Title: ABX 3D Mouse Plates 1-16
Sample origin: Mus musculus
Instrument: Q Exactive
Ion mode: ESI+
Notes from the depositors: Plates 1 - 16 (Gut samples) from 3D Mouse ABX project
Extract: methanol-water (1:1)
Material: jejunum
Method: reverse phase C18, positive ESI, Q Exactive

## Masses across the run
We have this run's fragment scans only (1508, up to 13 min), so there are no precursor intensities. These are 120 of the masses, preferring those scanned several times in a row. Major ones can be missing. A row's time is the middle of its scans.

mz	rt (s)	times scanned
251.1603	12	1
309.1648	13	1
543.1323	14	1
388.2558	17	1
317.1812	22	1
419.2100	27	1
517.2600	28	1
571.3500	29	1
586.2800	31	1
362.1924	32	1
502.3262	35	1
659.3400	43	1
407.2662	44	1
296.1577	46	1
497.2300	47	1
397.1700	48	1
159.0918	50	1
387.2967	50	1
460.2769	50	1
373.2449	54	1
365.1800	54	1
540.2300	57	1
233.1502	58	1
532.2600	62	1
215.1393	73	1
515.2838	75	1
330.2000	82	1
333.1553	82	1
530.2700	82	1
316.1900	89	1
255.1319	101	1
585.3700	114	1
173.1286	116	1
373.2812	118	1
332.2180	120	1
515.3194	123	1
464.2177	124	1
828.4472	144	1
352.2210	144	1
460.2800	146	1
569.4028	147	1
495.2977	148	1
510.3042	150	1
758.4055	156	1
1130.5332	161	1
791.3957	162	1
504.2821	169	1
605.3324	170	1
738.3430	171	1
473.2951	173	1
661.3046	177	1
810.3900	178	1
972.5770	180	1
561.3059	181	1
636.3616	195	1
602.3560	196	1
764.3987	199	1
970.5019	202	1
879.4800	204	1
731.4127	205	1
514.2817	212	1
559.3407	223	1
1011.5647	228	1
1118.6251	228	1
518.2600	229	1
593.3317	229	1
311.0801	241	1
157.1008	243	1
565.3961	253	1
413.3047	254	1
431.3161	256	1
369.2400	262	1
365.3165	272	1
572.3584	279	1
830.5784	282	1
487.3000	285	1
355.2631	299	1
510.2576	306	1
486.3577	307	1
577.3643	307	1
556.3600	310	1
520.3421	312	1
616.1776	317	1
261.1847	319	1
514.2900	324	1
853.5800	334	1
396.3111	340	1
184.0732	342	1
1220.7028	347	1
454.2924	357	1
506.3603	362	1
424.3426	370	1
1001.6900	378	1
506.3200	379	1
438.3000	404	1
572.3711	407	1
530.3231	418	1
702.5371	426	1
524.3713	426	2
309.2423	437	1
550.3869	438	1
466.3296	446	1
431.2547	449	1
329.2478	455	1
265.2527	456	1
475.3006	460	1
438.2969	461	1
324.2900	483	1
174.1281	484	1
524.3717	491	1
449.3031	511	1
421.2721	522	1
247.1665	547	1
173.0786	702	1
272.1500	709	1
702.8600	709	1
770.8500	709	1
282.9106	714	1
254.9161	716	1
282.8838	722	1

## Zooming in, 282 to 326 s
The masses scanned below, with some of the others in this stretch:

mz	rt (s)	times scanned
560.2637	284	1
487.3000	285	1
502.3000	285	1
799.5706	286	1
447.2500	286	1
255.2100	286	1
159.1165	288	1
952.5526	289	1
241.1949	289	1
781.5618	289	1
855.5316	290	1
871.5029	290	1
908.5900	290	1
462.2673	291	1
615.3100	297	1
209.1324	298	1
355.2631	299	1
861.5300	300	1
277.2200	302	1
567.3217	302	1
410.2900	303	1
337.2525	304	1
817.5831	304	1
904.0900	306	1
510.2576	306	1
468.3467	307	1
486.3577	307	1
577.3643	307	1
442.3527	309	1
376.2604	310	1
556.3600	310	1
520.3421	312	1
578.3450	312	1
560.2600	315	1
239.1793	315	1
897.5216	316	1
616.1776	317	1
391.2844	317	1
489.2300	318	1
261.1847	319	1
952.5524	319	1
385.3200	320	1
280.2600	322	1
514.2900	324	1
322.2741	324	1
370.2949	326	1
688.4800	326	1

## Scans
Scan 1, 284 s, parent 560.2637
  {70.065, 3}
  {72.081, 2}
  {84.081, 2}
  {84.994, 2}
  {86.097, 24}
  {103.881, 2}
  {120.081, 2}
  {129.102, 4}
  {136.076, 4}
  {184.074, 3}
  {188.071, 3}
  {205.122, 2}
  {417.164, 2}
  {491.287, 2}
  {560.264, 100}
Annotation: Low-mass fragments fit 136.076 C8H10NO+, 120.081 C8H10N+, 86.097 C5H12N+, 84.081 C5H10N+, 72.081 C4H10N+, 70.065 C4H8N+. Commonly read as 136.076 (tyrosine immonium), though other structures fit. No confident formula. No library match.

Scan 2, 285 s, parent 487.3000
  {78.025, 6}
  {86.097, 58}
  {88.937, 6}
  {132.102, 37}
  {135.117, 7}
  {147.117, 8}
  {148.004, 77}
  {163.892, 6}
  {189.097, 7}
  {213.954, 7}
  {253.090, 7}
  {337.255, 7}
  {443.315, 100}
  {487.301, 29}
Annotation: Low-mass fragments fit 147.117 C11H15+, 135.117 C10H15+, 132.102 C6H14NO2+, 86.097 C5H12N+. Commonly read as 86.097 (leucine or isoleucine immonium), though other structures fit. No confident formula. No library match.

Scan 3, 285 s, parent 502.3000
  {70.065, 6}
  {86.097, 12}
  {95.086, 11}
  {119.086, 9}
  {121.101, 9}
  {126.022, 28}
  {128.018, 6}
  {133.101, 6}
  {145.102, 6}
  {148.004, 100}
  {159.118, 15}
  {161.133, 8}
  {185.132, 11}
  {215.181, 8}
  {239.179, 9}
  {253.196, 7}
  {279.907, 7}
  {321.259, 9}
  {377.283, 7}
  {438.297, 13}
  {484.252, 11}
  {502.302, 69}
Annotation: Low-mass fragments fit 161.133 C12H17+, 159.118 C12H15+, 145.102 C11H13+, 133.101 C10H13+, 121.101 C9H13+, 119.086 C9H11+, 95.086 C7H11+, 86.097 C5H12N+, 70.065 C4H8N+. No confident formula. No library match.

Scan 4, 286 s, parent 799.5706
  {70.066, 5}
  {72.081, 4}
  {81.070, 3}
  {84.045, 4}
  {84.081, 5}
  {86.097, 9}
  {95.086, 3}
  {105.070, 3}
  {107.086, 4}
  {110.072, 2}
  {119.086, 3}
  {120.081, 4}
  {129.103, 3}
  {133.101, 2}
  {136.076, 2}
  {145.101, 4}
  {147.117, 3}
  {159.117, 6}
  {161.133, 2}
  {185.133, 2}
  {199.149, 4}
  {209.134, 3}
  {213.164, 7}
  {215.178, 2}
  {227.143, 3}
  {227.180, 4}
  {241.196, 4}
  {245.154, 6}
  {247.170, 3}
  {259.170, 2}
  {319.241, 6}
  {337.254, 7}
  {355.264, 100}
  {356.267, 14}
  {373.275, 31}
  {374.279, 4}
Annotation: Ion formula probably C48H79O9+. Another ion of the same compound would help confirm this. Confidence 0.81.
Fragment ions:
m/z 373.275 C24H37O3+
m/z 355.264 C24H35O2+
m/z 337.254 C24H33O+
m/z 245.154 C16H21O2+
m/z 213.164 C16H21+
m/z 199.149 C15H19+
m/z 159.117 C12H15+

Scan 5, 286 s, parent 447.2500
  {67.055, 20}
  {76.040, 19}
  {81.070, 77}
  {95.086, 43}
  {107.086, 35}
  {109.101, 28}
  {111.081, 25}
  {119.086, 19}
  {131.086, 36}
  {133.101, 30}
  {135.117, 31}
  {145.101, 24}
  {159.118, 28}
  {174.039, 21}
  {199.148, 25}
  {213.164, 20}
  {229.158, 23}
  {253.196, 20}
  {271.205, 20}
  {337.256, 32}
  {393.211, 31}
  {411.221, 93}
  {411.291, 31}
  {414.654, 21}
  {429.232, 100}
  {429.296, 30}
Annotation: Low-mass fragments fit 159.118 C12H15+, 145.101 C11H13+, 135.117 C10H15+, 133.101 C10H13+, 131.086 C10H11+, 119.086 C9H11+, 111.081 C7H11O+, 109.101 C8H13+, 107.086 C8H11+, 95.086 C7H11+, 81.070 C6H9+, 76.040 C2H6NO2+, 67.055 C5H7+. No confident formula. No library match.

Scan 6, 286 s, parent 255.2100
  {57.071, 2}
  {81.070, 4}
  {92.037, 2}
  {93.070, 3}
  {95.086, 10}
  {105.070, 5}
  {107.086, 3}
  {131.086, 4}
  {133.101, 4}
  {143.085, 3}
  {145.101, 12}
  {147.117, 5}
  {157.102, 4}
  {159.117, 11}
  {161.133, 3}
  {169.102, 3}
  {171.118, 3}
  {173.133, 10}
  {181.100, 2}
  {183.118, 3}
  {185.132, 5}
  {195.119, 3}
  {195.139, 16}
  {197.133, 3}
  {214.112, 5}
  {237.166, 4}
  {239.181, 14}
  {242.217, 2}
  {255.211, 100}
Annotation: Ion formula probably C19H27+. Confidence 0.79.
Fragment ions:
m/z 255.211 C19H27+ precursor
m/z 239.181 C18H23+ loss of CH4
m/z 197.133 C15H17+ loss of C4H10
m/z 185.132 C14H17+ loss of C5H10
m/z 183.118 C14H15+ loss of C5H12
m/z 173.133 C13H17+ loss of C6H10
m/z 171.118 C13H15+ loss of C6H12
m/z 169.102 C13H13+ loss of C6H14
m/z 161.133 C12H17+ loss of C7H10
m/z 159.117 C12H15+ loss of C7H12
m/z 157.102 C12H13+ loss of C7H14
m/z 147.117 C11H15+
m/z 145.101 C11H13+
m/z 143.085 C11H11+
m/z 133.101 C10H13+
m/z 131.086 C10H11+
m/z 107.086 C8H11+
m/z 105.070 C8H9+
m/z 95.086 C7H11+
m/z 93.070 C7H9+
m/z 81.070 C6H9+
m/z 57.071 C4H9+

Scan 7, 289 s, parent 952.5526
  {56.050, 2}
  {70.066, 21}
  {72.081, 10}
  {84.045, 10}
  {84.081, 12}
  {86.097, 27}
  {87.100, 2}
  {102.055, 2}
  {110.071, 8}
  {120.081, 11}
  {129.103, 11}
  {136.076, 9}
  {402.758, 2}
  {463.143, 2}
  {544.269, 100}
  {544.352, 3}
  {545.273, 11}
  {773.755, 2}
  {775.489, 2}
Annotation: Low-mass fragments fit 136.076 C8H10NO+, 120.081 C8H10N+, 110.071 C5H8N3+, 86.097 C5H12N+, 84.081 C5H10N+, 84.045 C4H6NO+, 72.081 C4H10N+, 70.066 C4H8N+. Commonly read as 86.097 (leucine or isoleucine immonium), 70.066 (proline immonium), though other structures fit. No confident formula. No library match.

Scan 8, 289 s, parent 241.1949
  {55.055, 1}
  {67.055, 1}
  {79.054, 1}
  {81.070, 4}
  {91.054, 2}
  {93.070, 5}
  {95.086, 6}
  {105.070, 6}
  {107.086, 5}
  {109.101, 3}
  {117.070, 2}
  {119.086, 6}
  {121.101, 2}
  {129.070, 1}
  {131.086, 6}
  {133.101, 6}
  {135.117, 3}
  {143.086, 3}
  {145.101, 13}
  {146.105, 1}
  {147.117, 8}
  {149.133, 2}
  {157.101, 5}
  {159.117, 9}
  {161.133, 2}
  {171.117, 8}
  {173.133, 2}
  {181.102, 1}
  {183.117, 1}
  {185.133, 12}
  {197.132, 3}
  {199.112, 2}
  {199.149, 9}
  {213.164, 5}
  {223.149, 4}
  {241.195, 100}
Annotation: C18H25+; most likely C18H28O2 as [M+H-2H2O]+. No structure assigned. Confidence 0.81.
Fragment ions:
m/z 241.195 C18H25+ precursor
m/z 213.164 C16H21+ loss of C2H4
m/z 199.149 C15H19+ loss of C3H6
m/z 197.132 C15H17+ loss of C3H8
m/z 185.133 C14H17+ loss of C4H8
m/z 183.117 C14H15+ loss of C4H10
m/z 173.133 C13H17+ loss of C5H8
m/z 171.117 C13H15+ loss of C5H10
m/z 161.133 C12H17+ loss of C6H8
m/z 159.117 C12H15+ loss of C6H10
m/z 157.101 C12H13+ loss of C6H12
m/z 149.133 C11H17+ loss of C7H8
m/z 147.117 C11H15+ loss of C7H10
m/z 145.101 C11H13+ loss of C7H12
m/z 143.086 C11H11+ loss of C7H14
m/z 135.117 C10H15+
m/z 133.101 C10H13+
m/z 131.086 C10H11+
m/z 129.070 C10H9+
m/z 121.101 C9H13+
m/z 119.086 C9H11+
m/z 117.070 C9H9+
m/z 109.101 C8H13+
m/z 107.086 C8H11+
m/z 105.070 C8H9+
m/z 95.086 C7H11+
m/z 93.070 C7H9+
m/z 91.054 C7H7+
m/z 81.070 C6H9+
m/z 79.054 C6H7+
m/z 67.055 C5H7+
m/z 55.055 C4H7+
Ranked candidates:
19 norandrosterone, CC12CCC3C4CCC(O)CC4CCC3C1CCC2=O as [M+H-2H2O]+ 0.26
CC1=C2CCC3C4=C(CCC3C2CC1)CC(O)CC4 as [M+H-H2O]+ 0.08
CC12CCC3C4=C(CCCC4)CCC3C1CCC2=O as [M+H-H2O]+ 0.03
something else 0.63

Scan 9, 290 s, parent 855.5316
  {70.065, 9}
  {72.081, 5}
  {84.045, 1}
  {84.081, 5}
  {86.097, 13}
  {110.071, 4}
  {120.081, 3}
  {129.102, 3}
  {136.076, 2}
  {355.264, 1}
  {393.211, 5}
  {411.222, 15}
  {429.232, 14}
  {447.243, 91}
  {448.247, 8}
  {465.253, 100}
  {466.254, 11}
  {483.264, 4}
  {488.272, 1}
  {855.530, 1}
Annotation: Low-mass fragments fit 86.097 C5H12N+, 70.065 C4H8N+. No confident formula. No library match.

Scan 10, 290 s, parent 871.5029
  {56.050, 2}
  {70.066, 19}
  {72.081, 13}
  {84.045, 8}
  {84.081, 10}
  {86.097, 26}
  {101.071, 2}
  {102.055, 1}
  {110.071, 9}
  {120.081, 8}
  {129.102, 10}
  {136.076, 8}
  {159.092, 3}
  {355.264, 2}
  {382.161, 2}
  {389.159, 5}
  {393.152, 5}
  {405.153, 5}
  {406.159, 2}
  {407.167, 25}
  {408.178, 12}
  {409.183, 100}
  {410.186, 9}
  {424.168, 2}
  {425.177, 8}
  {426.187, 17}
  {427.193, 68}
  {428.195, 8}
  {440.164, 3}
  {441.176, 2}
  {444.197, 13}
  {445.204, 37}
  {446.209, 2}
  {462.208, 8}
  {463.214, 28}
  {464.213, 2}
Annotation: Low-mass fragments fit 136.076 C8H10NO+, 120.081 C8H10N+, 110.071 C5H8N3+, 86.097 C5H12N+, 84.081 C5H10N+, 84.045 C4H6NO+, 72.081 C4H10N+, 70.066 C4H8N+. Commonly read as 86.097 (leucine or isoleucine immonium), 70.066 (proline immonium), though other structures fit. No confident formula. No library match.

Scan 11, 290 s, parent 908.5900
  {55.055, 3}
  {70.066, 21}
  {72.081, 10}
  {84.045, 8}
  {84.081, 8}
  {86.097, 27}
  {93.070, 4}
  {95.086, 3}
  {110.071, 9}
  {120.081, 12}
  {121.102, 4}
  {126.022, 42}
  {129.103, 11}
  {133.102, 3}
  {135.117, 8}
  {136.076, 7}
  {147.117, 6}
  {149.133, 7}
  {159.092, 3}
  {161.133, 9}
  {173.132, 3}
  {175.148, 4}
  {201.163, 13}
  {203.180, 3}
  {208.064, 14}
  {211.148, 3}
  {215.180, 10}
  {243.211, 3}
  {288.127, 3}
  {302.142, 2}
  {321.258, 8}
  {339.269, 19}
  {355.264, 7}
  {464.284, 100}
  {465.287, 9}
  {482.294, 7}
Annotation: Low-mass fragments fit 161.133 C12H17+, 149.133 C11H17+, 147.117 C11H15+, 136.076 C8H10NO+, 135.117 C10H15+, 120.081 C8H10N+, 110.071 C5H8N3+, 86.097 C5H12N+, 84.081 C5H10N+, 84.045 C4H6NO+, 72.081 C4H10N+, 70.066 C4H8N+. Commonly read as 86.097 (leucine or isoleucine immonium), 70.066 (proline immonium), though other structures fit. No confident formula. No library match.

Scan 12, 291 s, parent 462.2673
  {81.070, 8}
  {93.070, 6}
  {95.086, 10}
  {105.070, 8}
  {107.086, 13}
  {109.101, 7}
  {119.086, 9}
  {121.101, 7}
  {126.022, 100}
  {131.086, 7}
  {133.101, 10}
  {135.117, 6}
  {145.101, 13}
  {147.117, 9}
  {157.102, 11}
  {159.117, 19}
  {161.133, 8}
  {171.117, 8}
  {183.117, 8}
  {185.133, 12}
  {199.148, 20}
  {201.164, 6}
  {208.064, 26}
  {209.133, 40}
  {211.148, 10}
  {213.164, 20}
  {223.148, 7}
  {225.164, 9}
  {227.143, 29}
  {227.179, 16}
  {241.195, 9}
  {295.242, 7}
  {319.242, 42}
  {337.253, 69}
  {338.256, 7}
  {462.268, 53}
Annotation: Ion formula probably C26H40NO4S+. Confidence 0.64.
Fragment ions:
m/z 462.268 C26H40NO4S+ precursor
m/z 337.253 C24H33O+
m/z 319.242 C24H31+
m/z 295.242 C22H31+
m/z 241.195 C18H25+
m/z 227.179 C17H23+
m/z 227.143 C16H19O+
m/z 225.164 C17H21+
m/z 223.148 C17H19+
m/z 213.164 C16H21+
m/z 211.148 C16H19+
m/z 209.133 C16H17+
m/z 208.064 C7H14NO4S+
m/z 201.164 C15H21+
m/z 199.148 C15H19+
m/z 185.133 C14H17+
m/z 183.117 C14H15+
m/z 171.117 C13H15+
m/z 161.133 C12H17+
m/z 159.117 C12H15+
m/z 157.102 C12H13+
m/z 147.117 C11H15+
m/z 145.101 C11H13+
m/z 135.117 C10H15+
m/z 133.101 C10H13+
m/z 131.086 C10H11+
m/z 126.022 C2H8NO3S+
m/z 121.101 C9H13+
m/z 119.086 C9H11+
m/z 109.101 C8H13+
m/z 107.086 C8H11+
m/z 105.070 C8H9+
m/z 95.086 C7H11+
m/z 93.070 C7H9+
m/z 81.070 C6H9+

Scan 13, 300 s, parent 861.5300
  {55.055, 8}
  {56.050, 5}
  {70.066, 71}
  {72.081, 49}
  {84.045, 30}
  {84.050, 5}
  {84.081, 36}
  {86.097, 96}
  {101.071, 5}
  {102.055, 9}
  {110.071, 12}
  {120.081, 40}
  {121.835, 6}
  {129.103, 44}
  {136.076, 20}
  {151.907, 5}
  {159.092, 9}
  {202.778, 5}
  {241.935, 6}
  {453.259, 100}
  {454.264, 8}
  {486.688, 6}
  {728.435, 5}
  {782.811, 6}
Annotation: Low-mass fragments fit 159.092 C10H11N2+, 136.076 C8H10NO+, 120.081 C8H10N+, 110.071 C5H8N3+, 102.055 C4H8NO2+, 101.071 C4H9N2O+, 86.097 C5H12N+, 84.081 C5H10N+, 84.045 C4H6NO+, 72.081 C4H10N+, 70.066 C4H8N+, 55.055 C4H7+. Commonly read as 136.076 (tyrosine immonium), 120.081 (phenylalanine immonium), 86.097 (leucine or isoleucine immonium), though other structures fit. No confident formula. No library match.

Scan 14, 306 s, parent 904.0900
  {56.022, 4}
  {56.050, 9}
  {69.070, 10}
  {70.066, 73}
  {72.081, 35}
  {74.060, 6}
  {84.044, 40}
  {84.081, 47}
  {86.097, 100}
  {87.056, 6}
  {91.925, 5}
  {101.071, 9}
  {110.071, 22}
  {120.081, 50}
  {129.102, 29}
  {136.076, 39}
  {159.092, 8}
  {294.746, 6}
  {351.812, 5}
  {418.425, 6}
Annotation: Low-mass fragments fit 159.092 C10H11N2+, 136.076 C8H10NO+, 120.081 C8H10N+, 110.071 C5H8N3+, 101.071 C4H9N2O+, 87.056 C3H7N2O+, 86.097 C5H12N+, 84.081 C5H10N+, 84.044 C4H6NO+, 74.060 C3H8NO+, 72.081 C4H10N+, 70.066 C4H8N+, 69.070 C5H9+, 56.050 C3H6N+. Commonly read as 136.076 (tyrosine immonium), 120.081 (phenylalanine immonium), 110.071 (histidine immonium), though other structures fit. No confident formula. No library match.

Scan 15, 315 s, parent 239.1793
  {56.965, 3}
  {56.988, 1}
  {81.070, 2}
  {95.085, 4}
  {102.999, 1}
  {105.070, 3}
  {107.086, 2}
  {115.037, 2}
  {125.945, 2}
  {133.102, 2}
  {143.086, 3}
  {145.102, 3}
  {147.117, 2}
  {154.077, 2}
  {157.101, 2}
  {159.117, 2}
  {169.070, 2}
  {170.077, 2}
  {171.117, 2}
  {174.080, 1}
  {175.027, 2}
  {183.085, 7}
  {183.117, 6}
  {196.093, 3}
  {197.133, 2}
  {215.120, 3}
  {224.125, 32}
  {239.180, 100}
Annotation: Ion formula probably C18H23+. This spectrum alone may not be enough to confirm it.

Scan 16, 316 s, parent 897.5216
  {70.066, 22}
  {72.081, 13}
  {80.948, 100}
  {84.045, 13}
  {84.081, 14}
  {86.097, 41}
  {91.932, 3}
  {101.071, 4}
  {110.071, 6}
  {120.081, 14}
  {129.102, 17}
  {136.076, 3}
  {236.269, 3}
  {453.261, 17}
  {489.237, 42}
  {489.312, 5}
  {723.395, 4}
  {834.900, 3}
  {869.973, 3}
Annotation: Low-mass fragments fit 120.081 C8H10N+, 110.071 C5H8N3+, 86.097 C5H12N+, 84.081 C5H10N+, 84.045 C4H6NO+, 72.081 C4H10N+, 70.066 C4H8N+. Commonly read as 86.097 (leucine or isoleucine immonium), 70.066 (proline immonium), though other structures fit. No confident formula. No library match.

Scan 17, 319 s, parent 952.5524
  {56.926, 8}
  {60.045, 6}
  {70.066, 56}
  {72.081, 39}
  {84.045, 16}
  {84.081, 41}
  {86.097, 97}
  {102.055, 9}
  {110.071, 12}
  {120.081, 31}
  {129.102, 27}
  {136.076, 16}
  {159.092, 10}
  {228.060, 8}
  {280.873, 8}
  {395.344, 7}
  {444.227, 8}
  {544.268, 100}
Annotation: Low-mass fragments fit 159.092 C10H11N2+, 120.081 C8H10N+, 110.071 C5H8N3+, 102.055 C4H8NO2+, 86.097 C5H12N+, 84.081 C5H10N+, 84.045 C4H6NO+, 72.081 C4H10N+, 70.066 C4H8N+, 60.045 C2H6NO+. Commonly read as 120.081 (phenylalanine immonium), 86.097 (leucine or isoleucine immonium), 84.081 (lysine or pipecolate immonium), though other structures fit. No confident formula. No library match.

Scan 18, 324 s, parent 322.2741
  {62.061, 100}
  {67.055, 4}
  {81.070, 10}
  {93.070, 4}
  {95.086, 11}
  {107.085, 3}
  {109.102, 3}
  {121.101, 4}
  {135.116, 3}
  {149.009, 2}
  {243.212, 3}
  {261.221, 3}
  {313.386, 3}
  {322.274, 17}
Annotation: A weak lead: NAE 18:3, C20H35NO2, [M+H]+. Confidence 0.95.
Fragment ions:
m/z 322.274 C20H36NO2+ precursor
m/z 95.086 C7H11+
m/z 93.070 C7H9+
m/z 81.070 C6H9+
m/z 62.061 C2H8NO+

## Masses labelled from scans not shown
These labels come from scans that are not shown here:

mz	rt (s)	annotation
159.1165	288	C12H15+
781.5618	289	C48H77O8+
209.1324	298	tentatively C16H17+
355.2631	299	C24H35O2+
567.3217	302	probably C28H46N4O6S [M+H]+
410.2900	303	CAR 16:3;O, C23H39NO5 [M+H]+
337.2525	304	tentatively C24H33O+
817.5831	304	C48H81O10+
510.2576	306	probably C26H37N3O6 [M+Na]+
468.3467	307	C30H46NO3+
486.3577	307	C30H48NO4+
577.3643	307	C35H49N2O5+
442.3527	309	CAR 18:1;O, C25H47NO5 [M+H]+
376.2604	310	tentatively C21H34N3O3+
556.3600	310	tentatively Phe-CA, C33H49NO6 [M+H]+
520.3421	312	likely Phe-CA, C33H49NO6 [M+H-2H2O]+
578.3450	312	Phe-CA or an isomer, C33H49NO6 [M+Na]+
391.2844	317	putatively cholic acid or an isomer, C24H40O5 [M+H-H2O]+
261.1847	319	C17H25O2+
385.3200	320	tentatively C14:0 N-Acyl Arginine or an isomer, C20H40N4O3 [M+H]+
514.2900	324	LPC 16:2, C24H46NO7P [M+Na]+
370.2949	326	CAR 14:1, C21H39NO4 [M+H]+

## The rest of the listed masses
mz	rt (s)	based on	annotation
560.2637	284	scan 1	no label
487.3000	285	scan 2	no label
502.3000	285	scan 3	no label
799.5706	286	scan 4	tentatively C48H79O9+
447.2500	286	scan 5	no label
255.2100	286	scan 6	tentatively C19H27+
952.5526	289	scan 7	no label
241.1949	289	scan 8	probably C18H28O2 [M+H-2H2O]+
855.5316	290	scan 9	no label
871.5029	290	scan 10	no label
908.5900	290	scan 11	no label
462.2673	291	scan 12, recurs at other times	tentatively C26H40NO4S+ (perhaps background, or a peak's tail)
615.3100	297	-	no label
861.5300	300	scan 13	no label
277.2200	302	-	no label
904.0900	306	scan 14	no label
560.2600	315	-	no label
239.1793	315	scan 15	tentatively C18H23+
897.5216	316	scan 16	no label
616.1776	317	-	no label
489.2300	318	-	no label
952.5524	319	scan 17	no label
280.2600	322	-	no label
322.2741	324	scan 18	tentatively NAE 18:3, C20H35NO2 [M+H]+
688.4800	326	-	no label